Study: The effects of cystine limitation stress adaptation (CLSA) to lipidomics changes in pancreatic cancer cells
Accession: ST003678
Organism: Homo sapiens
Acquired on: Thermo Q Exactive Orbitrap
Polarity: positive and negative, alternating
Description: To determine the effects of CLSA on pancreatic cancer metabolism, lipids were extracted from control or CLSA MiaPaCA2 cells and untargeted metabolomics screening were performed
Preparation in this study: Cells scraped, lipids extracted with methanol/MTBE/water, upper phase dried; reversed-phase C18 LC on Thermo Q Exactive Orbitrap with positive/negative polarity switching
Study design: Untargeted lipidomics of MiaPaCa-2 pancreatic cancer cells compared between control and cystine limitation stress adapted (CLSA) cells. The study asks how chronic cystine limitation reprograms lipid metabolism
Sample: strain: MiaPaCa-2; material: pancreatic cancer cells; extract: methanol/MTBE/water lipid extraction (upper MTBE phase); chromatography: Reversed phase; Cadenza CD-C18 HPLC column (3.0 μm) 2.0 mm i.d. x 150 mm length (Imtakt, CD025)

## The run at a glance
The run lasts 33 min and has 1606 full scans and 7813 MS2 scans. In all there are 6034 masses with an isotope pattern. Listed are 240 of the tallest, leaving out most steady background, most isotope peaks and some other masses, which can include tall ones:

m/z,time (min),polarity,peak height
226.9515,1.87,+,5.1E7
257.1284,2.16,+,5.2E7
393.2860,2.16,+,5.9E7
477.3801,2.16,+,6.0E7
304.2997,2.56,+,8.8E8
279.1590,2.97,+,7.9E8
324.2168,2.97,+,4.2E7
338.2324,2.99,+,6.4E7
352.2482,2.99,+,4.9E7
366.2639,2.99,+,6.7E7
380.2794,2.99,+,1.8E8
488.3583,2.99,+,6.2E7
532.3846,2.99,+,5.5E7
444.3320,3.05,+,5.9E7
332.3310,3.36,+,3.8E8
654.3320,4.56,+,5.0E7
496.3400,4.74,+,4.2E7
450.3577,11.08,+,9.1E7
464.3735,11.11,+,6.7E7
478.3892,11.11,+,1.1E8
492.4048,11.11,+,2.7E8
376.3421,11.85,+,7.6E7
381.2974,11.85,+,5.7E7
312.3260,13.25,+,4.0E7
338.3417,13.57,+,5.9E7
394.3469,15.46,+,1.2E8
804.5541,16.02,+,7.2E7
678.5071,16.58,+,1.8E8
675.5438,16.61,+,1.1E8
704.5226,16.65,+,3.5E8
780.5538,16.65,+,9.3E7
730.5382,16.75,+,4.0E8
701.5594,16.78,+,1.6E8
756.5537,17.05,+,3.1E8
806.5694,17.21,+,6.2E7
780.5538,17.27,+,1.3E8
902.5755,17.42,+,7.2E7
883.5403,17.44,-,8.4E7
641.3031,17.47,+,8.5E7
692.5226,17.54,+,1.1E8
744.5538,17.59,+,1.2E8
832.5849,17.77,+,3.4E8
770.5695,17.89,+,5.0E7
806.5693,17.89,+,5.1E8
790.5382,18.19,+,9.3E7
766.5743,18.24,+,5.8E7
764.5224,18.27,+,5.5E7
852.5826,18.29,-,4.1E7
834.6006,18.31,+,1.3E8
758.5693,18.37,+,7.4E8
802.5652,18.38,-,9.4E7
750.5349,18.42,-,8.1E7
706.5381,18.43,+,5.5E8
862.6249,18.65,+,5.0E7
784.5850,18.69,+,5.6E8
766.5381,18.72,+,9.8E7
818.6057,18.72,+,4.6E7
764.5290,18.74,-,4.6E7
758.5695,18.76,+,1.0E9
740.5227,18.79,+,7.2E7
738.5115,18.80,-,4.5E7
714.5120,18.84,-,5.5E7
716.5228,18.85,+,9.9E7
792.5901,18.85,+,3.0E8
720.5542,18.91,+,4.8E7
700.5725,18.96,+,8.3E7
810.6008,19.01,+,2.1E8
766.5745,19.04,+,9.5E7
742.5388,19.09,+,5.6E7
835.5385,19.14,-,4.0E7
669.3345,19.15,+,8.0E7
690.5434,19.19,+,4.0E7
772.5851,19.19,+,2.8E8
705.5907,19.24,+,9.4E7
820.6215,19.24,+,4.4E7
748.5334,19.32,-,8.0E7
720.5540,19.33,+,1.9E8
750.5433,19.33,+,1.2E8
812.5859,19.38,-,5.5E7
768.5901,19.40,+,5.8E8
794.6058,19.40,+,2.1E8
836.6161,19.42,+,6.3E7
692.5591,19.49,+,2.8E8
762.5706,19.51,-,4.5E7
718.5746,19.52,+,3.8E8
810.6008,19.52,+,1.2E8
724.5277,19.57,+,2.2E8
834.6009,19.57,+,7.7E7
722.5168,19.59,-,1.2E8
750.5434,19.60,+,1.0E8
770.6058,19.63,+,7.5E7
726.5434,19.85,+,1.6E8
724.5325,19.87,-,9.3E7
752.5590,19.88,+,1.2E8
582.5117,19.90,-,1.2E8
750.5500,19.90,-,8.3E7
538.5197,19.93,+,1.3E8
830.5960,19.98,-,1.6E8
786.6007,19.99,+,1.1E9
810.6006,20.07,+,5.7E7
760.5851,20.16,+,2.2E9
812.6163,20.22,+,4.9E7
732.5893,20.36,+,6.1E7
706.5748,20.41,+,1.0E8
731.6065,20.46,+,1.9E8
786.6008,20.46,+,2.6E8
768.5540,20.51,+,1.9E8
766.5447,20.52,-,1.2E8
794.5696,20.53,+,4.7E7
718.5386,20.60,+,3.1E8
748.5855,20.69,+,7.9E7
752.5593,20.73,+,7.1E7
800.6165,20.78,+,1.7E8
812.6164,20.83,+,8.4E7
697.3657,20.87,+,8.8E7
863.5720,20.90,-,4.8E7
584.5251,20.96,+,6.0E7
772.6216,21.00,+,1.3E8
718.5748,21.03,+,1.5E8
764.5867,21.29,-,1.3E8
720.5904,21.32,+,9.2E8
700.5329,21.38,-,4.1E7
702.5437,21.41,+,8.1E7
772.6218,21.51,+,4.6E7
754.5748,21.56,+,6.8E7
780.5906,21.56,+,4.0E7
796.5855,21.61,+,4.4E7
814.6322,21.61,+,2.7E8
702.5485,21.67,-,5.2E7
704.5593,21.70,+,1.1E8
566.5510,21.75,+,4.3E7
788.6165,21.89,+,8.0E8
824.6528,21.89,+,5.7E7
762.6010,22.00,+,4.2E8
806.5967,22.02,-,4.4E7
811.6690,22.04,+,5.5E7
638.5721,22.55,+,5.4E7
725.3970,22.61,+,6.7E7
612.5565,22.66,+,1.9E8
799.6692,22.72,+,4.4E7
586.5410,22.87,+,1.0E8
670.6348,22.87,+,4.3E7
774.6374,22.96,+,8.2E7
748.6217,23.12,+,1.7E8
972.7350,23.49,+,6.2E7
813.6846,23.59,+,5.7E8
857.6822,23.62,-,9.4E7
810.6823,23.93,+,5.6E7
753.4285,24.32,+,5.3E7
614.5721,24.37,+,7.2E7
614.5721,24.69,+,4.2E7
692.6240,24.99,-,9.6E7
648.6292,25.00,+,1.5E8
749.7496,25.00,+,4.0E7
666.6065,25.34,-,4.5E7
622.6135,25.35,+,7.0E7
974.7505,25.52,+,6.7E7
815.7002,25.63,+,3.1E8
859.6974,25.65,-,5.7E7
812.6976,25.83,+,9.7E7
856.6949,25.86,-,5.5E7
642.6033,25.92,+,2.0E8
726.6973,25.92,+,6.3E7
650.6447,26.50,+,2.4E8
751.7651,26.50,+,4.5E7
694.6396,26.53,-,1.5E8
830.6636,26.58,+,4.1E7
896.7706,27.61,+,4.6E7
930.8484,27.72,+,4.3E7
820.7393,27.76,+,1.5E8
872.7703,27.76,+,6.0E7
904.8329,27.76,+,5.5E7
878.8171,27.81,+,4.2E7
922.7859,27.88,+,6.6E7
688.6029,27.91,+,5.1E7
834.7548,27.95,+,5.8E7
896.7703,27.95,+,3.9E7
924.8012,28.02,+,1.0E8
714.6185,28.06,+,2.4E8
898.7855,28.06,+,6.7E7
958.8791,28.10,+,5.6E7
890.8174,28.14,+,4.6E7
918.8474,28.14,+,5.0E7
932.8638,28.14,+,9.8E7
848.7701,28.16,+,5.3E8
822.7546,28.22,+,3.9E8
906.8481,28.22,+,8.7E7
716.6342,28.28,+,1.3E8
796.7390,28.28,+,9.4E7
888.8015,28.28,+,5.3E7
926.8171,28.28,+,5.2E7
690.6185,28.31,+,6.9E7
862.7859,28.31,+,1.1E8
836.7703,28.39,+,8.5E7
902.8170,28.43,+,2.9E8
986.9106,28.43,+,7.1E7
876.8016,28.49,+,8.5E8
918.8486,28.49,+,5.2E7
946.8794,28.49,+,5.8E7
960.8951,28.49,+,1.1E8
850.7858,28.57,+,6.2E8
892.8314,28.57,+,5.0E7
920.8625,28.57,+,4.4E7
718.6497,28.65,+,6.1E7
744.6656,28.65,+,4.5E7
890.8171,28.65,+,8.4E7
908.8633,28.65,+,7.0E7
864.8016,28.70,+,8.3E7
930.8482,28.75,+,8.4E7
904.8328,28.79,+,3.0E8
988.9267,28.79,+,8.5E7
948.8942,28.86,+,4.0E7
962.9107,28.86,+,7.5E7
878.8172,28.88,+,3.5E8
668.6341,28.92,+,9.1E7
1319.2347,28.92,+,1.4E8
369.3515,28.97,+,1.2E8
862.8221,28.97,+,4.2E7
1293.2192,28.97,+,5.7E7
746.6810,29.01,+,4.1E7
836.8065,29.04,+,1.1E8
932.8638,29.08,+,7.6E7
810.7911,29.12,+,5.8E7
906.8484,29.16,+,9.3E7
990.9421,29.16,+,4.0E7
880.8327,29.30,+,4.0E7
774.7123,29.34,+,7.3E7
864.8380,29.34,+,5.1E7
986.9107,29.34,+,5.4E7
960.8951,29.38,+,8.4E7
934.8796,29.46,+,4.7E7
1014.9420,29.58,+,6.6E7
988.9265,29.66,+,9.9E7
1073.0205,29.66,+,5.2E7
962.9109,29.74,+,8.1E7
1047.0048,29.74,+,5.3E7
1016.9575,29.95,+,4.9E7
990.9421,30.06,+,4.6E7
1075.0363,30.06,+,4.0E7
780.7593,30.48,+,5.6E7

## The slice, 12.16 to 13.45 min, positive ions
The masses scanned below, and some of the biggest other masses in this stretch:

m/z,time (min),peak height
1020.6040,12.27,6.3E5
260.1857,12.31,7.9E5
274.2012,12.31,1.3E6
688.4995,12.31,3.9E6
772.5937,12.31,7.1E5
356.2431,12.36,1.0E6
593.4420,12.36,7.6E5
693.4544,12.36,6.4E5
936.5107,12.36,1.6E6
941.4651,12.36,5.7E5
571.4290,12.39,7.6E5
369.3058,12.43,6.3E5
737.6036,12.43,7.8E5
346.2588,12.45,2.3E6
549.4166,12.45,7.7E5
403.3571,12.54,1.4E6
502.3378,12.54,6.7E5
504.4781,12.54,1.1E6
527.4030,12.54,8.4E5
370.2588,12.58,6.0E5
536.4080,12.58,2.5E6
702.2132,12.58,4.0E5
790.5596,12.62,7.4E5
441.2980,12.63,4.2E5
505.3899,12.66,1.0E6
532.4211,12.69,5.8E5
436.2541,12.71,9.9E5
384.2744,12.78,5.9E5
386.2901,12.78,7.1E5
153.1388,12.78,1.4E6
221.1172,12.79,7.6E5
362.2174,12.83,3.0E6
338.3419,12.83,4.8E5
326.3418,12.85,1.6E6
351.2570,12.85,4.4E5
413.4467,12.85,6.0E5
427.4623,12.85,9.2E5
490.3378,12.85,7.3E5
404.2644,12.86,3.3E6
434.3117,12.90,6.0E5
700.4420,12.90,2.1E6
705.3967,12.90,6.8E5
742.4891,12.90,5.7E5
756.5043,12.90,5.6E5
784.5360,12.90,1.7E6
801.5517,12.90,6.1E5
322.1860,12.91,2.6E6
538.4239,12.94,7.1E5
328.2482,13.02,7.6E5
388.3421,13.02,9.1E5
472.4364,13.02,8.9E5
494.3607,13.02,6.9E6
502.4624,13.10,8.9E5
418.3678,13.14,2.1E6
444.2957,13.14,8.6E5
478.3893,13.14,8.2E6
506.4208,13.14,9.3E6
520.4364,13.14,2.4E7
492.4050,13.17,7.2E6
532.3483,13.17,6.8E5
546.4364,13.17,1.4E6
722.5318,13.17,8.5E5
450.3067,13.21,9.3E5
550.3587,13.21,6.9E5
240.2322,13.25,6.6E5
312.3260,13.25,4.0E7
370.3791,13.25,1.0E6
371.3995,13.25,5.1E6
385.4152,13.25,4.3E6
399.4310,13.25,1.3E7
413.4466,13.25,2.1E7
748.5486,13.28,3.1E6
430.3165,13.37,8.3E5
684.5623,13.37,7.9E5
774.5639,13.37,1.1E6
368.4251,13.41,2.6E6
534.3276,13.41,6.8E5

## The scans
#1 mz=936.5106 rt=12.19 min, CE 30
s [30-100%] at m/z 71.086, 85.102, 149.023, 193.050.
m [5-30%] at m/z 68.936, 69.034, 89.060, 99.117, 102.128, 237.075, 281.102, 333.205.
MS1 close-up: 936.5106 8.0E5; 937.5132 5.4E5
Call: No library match. Formula: undetermined. Fragments with one fitting formula: 102.128 C6H16N+, 99.117 C7H15+, 89.060 C4H9O2+, 85.102 C6H13+, 71.086 C5H11+, 69.034 C4H5O+. Often a marker: 89.060 (polyethylene glycol unit); isomers are possible.

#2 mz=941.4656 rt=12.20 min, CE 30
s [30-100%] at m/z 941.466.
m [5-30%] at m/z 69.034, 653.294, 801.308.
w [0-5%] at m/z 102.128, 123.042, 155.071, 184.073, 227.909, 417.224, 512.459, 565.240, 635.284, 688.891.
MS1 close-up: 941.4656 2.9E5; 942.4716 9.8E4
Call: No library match. Formula: undetermined. Fragments with one fitting formula: 155.071 C8H11O3+, 102.128 C6H16N+, 69.034 C4H5O+.

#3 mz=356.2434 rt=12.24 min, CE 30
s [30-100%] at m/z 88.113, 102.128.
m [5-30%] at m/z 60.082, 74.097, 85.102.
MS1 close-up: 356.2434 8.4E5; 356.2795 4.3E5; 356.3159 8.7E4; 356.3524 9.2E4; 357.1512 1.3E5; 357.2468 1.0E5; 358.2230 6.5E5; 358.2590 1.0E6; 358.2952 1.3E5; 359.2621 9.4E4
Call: Ion formula probably C19H34NO5+. (p = 0.87).
Structure candidates for C19H30O5 [M+NH4]+, most likely first:
  Dodecyl gallate, CCCCCCCCCCCCOC(=O)c1cc(O)c(O)c(O)c1: 0.18
  not listed: 0.82
Annotated peaks:
  m/z 60.082 C3H10N+
  m/z 74.097 C4H12N+
  m/z 85.102 C6H13+
  m/z 88.113 C5H14N+
  m/z 102.128 C6H16N+

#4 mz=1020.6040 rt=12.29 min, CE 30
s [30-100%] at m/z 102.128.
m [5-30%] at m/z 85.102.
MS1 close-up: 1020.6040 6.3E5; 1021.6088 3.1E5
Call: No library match. Formula: undetermined. Fragments with one fitting formula: 102.128 C6H16N+, 85.102 C6H13+.

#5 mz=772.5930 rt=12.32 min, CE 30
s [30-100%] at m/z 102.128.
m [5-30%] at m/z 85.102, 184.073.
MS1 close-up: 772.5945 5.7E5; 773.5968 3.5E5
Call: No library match. Formula: undetermined. Fragments with one fitting formula: 102.128 C6H16N+, 85.102 C6H13+.

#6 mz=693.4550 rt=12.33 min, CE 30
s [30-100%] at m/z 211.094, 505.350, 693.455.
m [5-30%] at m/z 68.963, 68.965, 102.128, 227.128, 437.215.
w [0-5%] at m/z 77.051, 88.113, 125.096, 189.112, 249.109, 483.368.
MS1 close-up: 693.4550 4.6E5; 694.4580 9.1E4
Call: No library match. Formula: undetermined. Fragments with one fitting formula: 125.096 C8H13O+, 102.128 C6H16N+, 88.113 C5H14N+.

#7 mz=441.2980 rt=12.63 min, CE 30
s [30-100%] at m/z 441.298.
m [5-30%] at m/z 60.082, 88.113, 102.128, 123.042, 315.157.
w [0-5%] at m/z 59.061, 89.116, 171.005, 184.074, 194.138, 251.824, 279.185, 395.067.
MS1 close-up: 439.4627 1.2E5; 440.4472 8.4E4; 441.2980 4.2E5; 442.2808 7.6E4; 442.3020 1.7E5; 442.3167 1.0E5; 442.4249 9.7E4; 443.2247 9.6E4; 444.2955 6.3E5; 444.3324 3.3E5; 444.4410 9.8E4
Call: Composition C26H42NaO4+; not identified further. Another ion of the same compound would help confirm this.

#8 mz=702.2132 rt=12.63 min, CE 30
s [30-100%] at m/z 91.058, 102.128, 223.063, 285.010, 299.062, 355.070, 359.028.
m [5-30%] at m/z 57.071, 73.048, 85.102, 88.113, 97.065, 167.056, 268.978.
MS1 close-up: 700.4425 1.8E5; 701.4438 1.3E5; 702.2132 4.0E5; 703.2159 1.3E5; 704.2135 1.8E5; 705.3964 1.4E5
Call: Likely siloxane background ion. (p = 0.95)

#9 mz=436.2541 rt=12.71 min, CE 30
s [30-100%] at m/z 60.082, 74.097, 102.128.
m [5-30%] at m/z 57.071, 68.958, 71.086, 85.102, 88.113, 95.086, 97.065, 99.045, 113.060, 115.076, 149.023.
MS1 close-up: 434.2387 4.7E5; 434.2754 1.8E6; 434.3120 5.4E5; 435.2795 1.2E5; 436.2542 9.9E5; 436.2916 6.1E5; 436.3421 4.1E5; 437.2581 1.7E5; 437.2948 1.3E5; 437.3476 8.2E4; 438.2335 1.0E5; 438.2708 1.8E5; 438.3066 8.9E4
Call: Ion formula probably C20H38NO9+. This spectrum alone may not be enough to confirm it. (p = 0.66) The spectrum may be mixed.
Annotated peaks:
  m/z 57.071 C4H9+
  m/z 71.086 C5H11+
  m/z 85.102 C6H13+
  m/z 95.086 C7H11+
  m/z 97.065 C6H9O+
  m/z 99.045 C5H7O2+
  m/z 113.060 C6H9O2+
  m/z 115.076 C6H11O2+
  m/z 149.023 C8H5O3+

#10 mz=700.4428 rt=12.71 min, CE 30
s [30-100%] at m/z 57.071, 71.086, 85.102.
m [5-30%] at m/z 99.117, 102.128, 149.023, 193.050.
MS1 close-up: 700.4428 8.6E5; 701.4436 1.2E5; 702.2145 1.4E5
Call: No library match. Formula: undetermined. Fragments with one fitting formula: 102.128 C6H16N+, 99.117 C7H15+, 85.102 C6H13+, 71.086 C5H11+.

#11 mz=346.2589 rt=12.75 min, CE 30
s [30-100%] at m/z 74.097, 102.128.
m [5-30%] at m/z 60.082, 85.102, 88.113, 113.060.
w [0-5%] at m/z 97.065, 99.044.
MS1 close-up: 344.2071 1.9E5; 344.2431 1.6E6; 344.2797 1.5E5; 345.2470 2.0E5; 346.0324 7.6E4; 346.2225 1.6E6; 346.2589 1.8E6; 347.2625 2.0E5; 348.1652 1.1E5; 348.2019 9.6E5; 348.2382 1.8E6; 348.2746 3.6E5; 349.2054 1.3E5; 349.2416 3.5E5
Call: Ion formula probably C18H36NO5+. (p = 0.80).
Annotated peaks:
  m/z 60.082 C3H10N+
  m/z 74.097 C4H12N+
  m/z 85.102 C6H13+
  m/z 88.113 C5H14N+
  m/z 97.065 C6H9O+
  m/z 99.044 C5H7O2+
  m/z 102.128 C6H16N+
  m/z 113.060 C6H9O2+

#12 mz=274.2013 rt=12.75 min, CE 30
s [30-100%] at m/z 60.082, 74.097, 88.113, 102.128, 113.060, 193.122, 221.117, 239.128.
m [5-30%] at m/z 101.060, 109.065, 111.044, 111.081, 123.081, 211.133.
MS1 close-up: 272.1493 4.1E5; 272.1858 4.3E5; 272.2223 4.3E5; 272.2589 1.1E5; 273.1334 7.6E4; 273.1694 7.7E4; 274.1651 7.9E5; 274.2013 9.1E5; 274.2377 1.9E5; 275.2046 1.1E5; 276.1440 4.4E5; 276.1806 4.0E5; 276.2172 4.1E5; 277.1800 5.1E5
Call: Ion formula probably C14H28NO4+. (p = 0.85) The spectrum may be mixed.
Annotated peaks:
  m/z 101.060 C5H9O2+
  m/z 109.065 C7H9O+
  m/z 111.044 C6H7O2+
  m/z 111.081 C7H11O+
  m/z 113.060 C6H9O2+
  m/z 123.081 C8H11O+
  m/z 193.122 C12H17O2+
  m/z 211.133 C12H19O3+

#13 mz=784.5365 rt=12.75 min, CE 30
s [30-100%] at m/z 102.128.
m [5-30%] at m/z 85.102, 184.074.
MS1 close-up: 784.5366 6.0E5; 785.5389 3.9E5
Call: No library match. Formula: undetermined. Fragments with one fitting formula: 102.128 C6H16N+, 85.102 C6H13+.

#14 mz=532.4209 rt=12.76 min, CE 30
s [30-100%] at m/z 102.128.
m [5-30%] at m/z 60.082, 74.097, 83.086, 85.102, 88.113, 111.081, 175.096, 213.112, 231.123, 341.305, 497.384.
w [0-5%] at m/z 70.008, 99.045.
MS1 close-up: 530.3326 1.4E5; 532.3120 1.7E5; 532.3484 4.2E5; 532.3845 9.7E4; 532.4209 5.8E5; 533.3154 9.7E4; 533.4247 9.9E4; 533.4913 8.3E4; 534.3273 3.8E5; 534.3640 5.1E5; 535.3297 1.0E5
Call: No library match. Candidate ion formulas, none certain: C29H58NO7+ 0.86. If C29H58NO7+: assigned product ions: 497.384 C29H53O6+, 341.305 C21H41O3+, 231.123 C11H19O5+, 213.112 C11H17O4+, 175.096 C8H15O4+, 111.081 C7H11O+, 99.045 C5H7O2+, 85.102 C6H13+, 83.086 C6H11+. The spectrum may be mixed.

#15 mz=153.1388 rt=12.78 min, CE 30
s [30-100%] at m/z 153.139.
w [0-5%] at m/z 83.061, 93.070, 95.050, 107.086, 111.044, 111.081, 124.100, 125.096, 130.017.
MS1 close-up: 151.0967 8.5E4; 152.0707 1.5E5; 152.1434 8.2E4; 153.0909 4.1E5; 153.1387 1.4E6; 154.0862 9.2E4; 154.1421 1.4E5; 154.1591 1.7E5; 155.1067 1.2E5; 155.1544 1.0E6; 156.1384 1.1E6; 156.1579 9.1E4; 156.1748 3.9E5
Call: Ion formula probably C9H17N2+.

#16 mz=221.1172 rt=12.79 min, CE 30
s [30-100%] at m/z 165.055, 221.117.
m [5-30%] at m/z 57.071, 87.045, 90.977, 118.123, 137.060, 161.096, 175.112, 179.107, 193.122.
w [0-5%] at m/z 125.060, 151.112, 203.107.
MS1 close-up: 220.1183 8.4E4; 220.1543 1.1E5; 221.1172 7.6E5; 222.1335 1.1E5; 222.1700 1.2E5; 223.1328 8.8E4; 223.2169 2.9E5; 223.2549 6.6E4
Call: Ion C13H17O3+, likely [M+H]+ of C13H16O3; structure open. (p = 0.80).
Annotated peaks:
  m/z 57.071 C4H9+
  m/z 87.045 C4H7O2+
  m/z 125.060 C7H9O2+ (loss of C6H8O)
  m/z 137.060 C8H9O2+ (loss of C5H8O)
  m/z 151.112 C10H15O+ (loss of C3H2O2)
  m/z 161.096 C11H13O+ (loss of C2H4O2)
  m/z 165.055 C9H9O3+ (loss of C4H8)
  m/z 175.112 C12H15O+ (loss of CH2O2)
  m/z 179.107 C11H15O2+ (loss of C2H2O)
  m/z 193.122 C12H17O2+ (loss of CO)
  m/z 203.107 C13H15O2+ (loss of H2O)
  m/z 221.117 C13H17O3+ (precursor)

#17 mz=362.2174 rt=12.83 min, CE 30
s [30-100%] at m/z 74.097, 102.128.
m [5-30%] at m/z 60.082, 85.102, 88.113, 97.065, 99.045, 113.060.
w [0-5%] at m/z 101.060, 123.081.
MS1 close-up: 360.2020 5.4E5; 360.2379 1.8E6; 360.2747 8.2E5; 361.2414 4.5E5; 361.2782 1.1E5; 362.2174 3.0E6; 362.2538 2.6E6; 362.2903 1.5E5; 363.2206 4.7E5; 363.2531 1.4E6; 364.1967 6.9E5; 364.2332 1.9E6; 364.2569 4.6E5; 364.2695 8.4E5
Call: Ion formula probably C17H32NO7+. (p = 0.88).
Annotated peaks:
  m/z 85.102 C6H13+
  m/z 97.065 C6H9O+
  m/z 99.045 C5H7O2+
  m/z 101.060 C5H9O2+
  m/z 113.060 C6H9O2+
  m/z 123.081 C8H11O+

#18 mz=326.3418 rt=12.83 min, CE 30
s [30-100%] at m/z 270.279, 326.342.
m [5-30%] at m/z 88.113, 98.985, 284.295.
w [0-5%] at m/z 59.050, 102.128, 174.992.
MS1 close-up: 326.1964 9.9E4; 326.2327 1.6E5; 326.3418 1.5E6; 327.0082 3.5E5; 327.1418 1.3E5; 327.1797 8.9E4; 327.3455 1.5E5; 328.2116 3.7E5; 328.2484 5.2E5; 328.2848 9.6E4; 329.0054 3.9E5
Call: Ion C21H44NO+, likely [M+H]+ of C21H43NO; structure open. (p = 0.81).
Annotated peaks:
  m/z 59.050 C3H7O+
  m/z 88.113 C5H14N+
  m/z 102.128 C6H16N+
  m/z 270.279 C17H36NO+ (loss of C4H8)
  m/z 284.295 C18H38NO+ (loss of C3H6)
  m/z 326.342 C21H44NO+ (precursor)

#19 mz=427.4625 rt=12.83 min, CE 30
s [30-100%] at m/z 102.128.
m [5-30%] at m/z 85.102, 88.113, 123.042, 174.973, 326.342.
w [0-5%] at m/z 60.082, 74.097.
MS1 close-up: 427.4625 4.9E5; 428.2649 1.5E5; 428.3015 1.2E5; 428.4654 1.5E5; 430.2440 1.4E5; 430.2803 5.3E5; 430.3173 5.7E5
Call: Ion formula probably C27H59N2O+. (p = 0.64).
Structure candidates for C27H55NO [M+NH4]+, most likely first:
  CCCCCCCCCCCCCCCCCCCCC(=O)NCCCCCC (in silico): 0.12
  not listed: 0.88
Annotated peaks:
  m/z 60.082 C3H10N+
  m/z 74.097 C4H12N+
  m/z 85.102 C6H13+
  m/z 88.113 C5H14N+
  m/z 102.128 C6H16N+
  m/z 326.342 C21H44NO+

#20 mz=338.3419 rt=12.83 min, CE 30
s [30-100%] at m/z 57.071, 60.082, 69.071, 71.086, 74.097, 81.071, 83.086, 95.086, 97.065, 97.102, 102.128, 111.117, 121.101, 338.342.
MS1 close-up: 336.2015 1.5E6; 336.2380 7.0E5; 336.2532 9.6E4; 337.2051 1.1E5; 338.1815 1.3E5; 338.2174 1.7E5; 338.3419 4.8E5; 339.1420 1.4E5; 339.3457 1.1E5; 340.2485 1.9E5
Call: A weak lead: FA 22:1 amide, C22H43NO, [M+H]+. (p = 0.54).
Annotated peaks:
  m/z 57.071 C4H9+
  m/z 60.082 C3H10N+
  m/z 69.071 C5H9+
  m/z 71.086 C5H11+
  m/z 74.097 C4H12N+
  m/z 81.071 C6H9+
  m/z 83.086 C6H11+
  m/z 95.086 C7H11+
  m/z 97.065 C6H9O+
  m/z 97.102 C7H13+
  m/z 102.128 C6H16N+
  m/z 111.117 C8H15+
  m/z 121.101 C9H13+
  m/z 338.342 C22H44NO+ (precursor)

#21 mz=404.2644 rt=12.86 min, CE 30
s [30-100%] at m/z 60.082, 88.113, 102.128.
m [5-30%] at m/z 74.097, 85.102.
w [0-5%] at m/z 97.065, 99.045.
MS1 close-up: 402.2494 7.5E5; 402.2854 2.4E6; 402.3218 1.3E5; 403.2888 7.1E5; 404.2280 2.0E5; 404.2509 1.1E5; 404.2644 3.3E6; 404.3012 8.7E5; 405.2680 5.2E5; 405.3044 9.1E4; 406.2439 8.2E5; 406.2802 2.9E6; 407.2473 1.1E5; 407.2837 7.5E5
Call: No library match. Formula: undetermined. Fragments with one fitting formula: 102.128 C6H16N+, 88.113 C5H14N+, 85.102 C6H13+, 74.097 C4H12N+.

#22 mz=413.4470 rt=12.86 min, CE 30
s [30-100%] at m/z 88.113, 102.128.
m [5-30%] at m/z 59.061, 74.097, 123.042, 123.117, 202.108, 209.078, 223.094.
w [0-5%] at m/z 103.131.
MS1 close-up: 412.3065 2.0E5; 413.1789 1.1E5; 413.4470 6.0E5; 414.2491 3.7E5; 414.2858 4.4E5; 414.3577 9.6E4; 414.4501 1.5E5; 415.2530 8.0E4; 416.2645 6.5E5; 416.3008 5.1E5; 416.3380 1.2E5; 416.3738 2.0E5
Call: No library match. Candidate ion formulas, none certain: C26H57N2O+ 0.65. Top candidate: [M+H]+ of C26H56N2O. If C26H57N2O+: fragment formulas: 123.117 C9H15+, 102.128 C6H16N+, 88.113 C5H14N+, 74.097 C4H12N+, 59.061 C2H7N2+.

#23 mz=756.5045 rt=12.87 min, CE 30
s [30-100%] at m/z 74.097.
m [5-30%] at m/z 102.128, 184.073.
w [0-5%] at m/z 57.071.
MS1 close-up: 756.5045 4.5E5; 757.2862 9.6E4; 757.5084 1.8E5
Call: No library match. Candidate ion formulas, none certain: C44H70NO9+ 0.59. Top candidate: [M+H]+ of C44H69NO9. If C44H70NO9+: fragments: 102.128 C6H16N+, 74.097 C4H12N+, 57.071 C4H9+.

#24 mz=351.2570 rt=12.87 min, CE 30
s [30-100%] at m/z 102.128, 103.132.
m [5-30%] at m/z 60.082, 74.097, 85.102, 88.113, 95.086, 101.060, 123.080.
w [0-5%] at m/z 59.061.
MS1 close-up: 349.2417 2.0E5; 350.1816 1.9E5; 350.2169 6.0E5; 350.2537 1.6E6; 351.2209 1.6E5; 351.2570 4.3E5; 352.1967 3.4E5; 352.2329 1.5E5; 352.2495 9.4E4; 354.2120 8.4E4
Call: Ion formula probably C17H36NO6+. What was isolated is the M+1 isotope of that ion. (p = 0.72)

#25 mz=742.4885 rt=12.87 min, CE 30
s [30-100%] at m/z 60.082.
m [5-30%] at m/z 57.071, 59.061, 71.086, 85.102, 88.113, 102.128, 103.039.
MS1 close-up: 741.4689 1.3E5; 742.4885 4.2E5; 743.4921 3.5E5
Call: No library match. Formula: undetermined. Fragments with one fitting formula: 103.039 C4H7O3+, 102.128 C6H16N+, 88.113 C5H14N+, 85.102 C6H13+.

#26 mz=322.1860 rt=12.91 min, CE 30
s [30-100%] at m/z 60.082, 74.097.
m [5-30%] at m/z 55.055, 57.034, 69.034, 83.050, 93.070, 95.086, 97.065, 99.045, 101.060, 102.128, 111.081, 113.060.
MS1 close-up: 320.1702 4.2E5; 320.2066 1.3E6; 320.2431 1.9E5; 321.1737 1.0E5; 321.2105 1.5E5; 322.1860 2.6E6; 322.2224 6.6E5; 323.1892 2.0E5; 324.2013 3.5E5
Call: Ion formula probably C14H28NO7+. (p = 0.76).
Annotated peaks:
  m/z 55.055 C4H7+
  m/z 57.034 C3H5O+
  m/z 69.034 C4H5O+
  m/z 83.050 C5H7O+
  m/z 93.070 C7H9+
  m/z 95.086 C7H11+
  m/z 97.065 C6H9O+
  m/z 99.045 C5H7O2+
  m/z 101.060 C5H9O2+
  m/z 111.081 C7H11O+
  m/z 113.060 C6H9O2+

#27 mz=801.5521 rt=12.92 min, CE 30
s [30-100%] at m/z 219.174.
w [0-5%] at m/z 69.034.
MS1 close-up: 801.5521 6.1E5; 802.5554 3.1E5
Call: Tentatively Irganox 3114, CC(C)(C)c1cc(Cn2c(=O)n(Cc3cc(C(C)(C)C)c(O)c(C(C)(C)C)c3)c(=O)n(Cc3cc(C(C)(C)C)c(O)c(C(C)(C)C)c3)c2=O)cc(C(C)(C)C)c1O (C48H69N3O6, [M+NH4]+). (p = 0.53).
Structure candidates for C48H69N3O6 [M+NH4]+, most likely first:
  Irganox 3114, CC(C)(C)c1cc(Cn2c(=O)n(Cc3cc(C(C)(C)C)c(O)c(C(C)(C)C)c3)c(=O)n(Cc3cc(C(C)(C)C)c(O)c(C(C)(C)C)c3)c2=O)cc(C(C)(C)C)c1O: 0.53
  not listed: 0.47
Annotated peaks:
  m/z 69.034 C4H5O+
  m/z 219.174 C15H23O+

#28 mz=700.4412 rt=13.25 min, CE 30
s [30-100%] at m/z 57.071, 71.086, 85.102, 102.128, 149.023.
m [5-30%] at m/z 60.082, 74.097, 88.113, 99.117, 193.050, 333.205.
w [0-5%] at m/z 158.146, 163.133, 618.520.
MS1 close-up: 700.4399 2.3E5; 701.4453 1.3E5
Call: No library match. Formula: undetermined. Fragments with one fitting formula: 102.128 C6H16N+, 99.117 C7H15+, 88.113 C5H14N+, 85.102 C6H13+, 74.097 C4H12N+, 71.086 C5H11+.

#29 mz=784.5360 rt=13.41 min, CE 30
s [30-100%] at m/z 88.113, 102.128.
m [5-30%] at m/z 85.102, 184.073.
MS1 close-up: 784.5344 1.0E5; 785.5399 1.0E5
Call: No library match. Formula: undetermined. Fragments with one fitting formula: 102.128 C6H16N+, 88.113 C5H14N+, 85.102 C6H13+.

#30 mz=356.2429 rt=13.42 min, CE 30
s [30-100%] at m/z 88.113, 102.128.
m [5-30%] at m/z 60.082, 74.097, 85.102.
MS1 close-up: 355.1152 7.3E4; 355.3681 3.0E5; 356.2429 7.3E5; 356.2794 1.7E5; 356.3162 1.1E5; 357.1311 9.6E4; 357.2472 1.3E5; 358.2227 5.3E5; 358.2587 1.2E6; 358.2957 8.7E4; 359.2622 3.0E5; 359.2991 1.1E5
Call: Ion formula probably C19H34NO5+. (p = 0.87).
Structure candidates for C19H30O5 [M+NH4]+, most likely first:
  Dodecyl gallate, CCCCCCCCCCCCOC(=O)c1cc(O)c(O)c(O)c1: 0.18
  not listed: 0.82
Annotated peaks:
  m/z 60.082 C3H10N+
  m/z 74.097 C4H12N+
  m/z 85.102 C6H13+
  m/z 88.113 C5H14N+
  m/z 102.128 C6H16N+

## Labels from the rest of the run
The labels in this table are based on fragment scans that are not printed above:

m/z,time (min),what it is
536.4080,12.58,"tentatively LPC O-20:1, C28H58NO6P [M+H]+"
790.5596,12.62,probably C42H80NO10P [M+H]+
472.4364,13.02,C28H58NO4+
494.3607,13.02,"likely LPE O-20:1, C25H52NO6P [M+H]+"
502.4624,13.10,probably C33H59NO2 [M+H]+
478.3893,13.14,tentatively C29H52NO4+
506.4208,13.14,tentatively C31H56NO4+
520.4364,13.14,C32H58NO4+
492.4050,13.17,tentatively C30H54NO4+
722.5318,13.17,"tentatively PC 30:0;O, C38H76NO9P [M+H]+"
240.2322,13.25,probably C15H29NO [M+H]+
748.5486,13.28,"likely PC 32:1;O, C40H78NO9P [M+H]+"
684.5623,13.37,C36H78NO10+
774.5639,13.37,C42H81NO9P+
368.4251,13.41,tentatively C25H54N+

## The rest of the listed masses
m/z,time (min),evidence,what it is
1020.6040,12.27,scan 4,unassigned
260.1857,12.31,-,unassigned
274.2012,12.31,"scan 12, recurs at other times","tentatively C14H28NO4+ (the spectrum may be mixed) (perhaps background, or a peak's tail)"
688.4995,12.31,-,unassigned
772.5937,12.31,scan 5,unassigned
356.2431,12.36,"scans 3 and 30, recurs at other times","tentatively C19H34NO5+ (perhaps background, or a peak's tail)"
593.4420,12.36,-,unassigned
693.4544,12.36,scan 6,unassigned
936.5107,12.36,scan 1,unassigned
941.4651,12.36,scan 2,unassigned
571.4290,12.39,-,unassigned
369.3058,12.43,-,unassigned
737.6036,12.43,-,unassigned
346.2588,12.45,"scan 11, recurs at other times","tentatively C18H36NO5+ (perhaps background, or a peak's tail)"
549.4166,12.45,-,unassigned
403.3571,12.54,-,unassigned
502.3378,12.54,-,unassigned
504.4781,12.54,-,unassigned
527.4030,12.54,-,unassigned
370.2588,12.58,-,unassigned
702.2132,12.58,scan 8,probably a siloxane background ion
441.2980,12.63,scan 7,probably C26H42NaO4+
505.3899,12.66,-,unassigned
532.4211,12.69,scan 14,unassigned
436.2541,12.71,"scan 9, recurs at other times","tentatively C20H38NO9+ (the spectrum may be mixed) (perhaps background, or a peak's tail)"
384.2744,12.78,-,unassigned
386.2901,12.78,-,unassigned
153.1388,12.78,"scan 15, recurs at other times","tentatively C9H17N2+ (perhaps background, or a peak's tail)"
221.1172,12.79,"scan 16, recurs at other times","probably C13H16O3 [M+H]+ (perhaps background, or a peak's tail)"
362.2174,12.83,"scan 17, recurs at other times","tentatively C17H32NO7+ (perhaps background, or a peak's tail)"
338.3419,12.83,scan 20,"tentatively FA 22:1 amide, C22H43NO [M+H]+, usually a lab contaminant"
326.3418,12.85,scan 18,probably C21H43NO [M+H]+
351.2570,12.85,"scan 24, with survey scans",probably an isotope peak of 350.2537
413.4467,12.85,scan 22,unassigned
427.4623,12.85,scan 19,tentatively C27H59N2O+
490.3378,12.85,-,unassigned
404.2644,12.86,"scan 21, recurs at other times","unassigned (perhaps background, or a peak's tail)"
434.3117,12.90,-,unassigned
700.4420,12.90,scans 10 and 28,unassigned
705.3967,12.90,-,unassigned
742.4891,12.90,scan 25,unassigned
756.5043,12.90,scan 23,unassigned
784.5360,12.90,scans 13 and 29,unassigned
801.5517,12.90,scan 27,"tentatively Irganox 3114, C48H69N3O6 [M+NH4]+, usually a lab contaminant"
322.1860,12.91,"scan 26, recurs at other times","tentatively C14H28NO7+ (perhaps background, or a peak's tail)"
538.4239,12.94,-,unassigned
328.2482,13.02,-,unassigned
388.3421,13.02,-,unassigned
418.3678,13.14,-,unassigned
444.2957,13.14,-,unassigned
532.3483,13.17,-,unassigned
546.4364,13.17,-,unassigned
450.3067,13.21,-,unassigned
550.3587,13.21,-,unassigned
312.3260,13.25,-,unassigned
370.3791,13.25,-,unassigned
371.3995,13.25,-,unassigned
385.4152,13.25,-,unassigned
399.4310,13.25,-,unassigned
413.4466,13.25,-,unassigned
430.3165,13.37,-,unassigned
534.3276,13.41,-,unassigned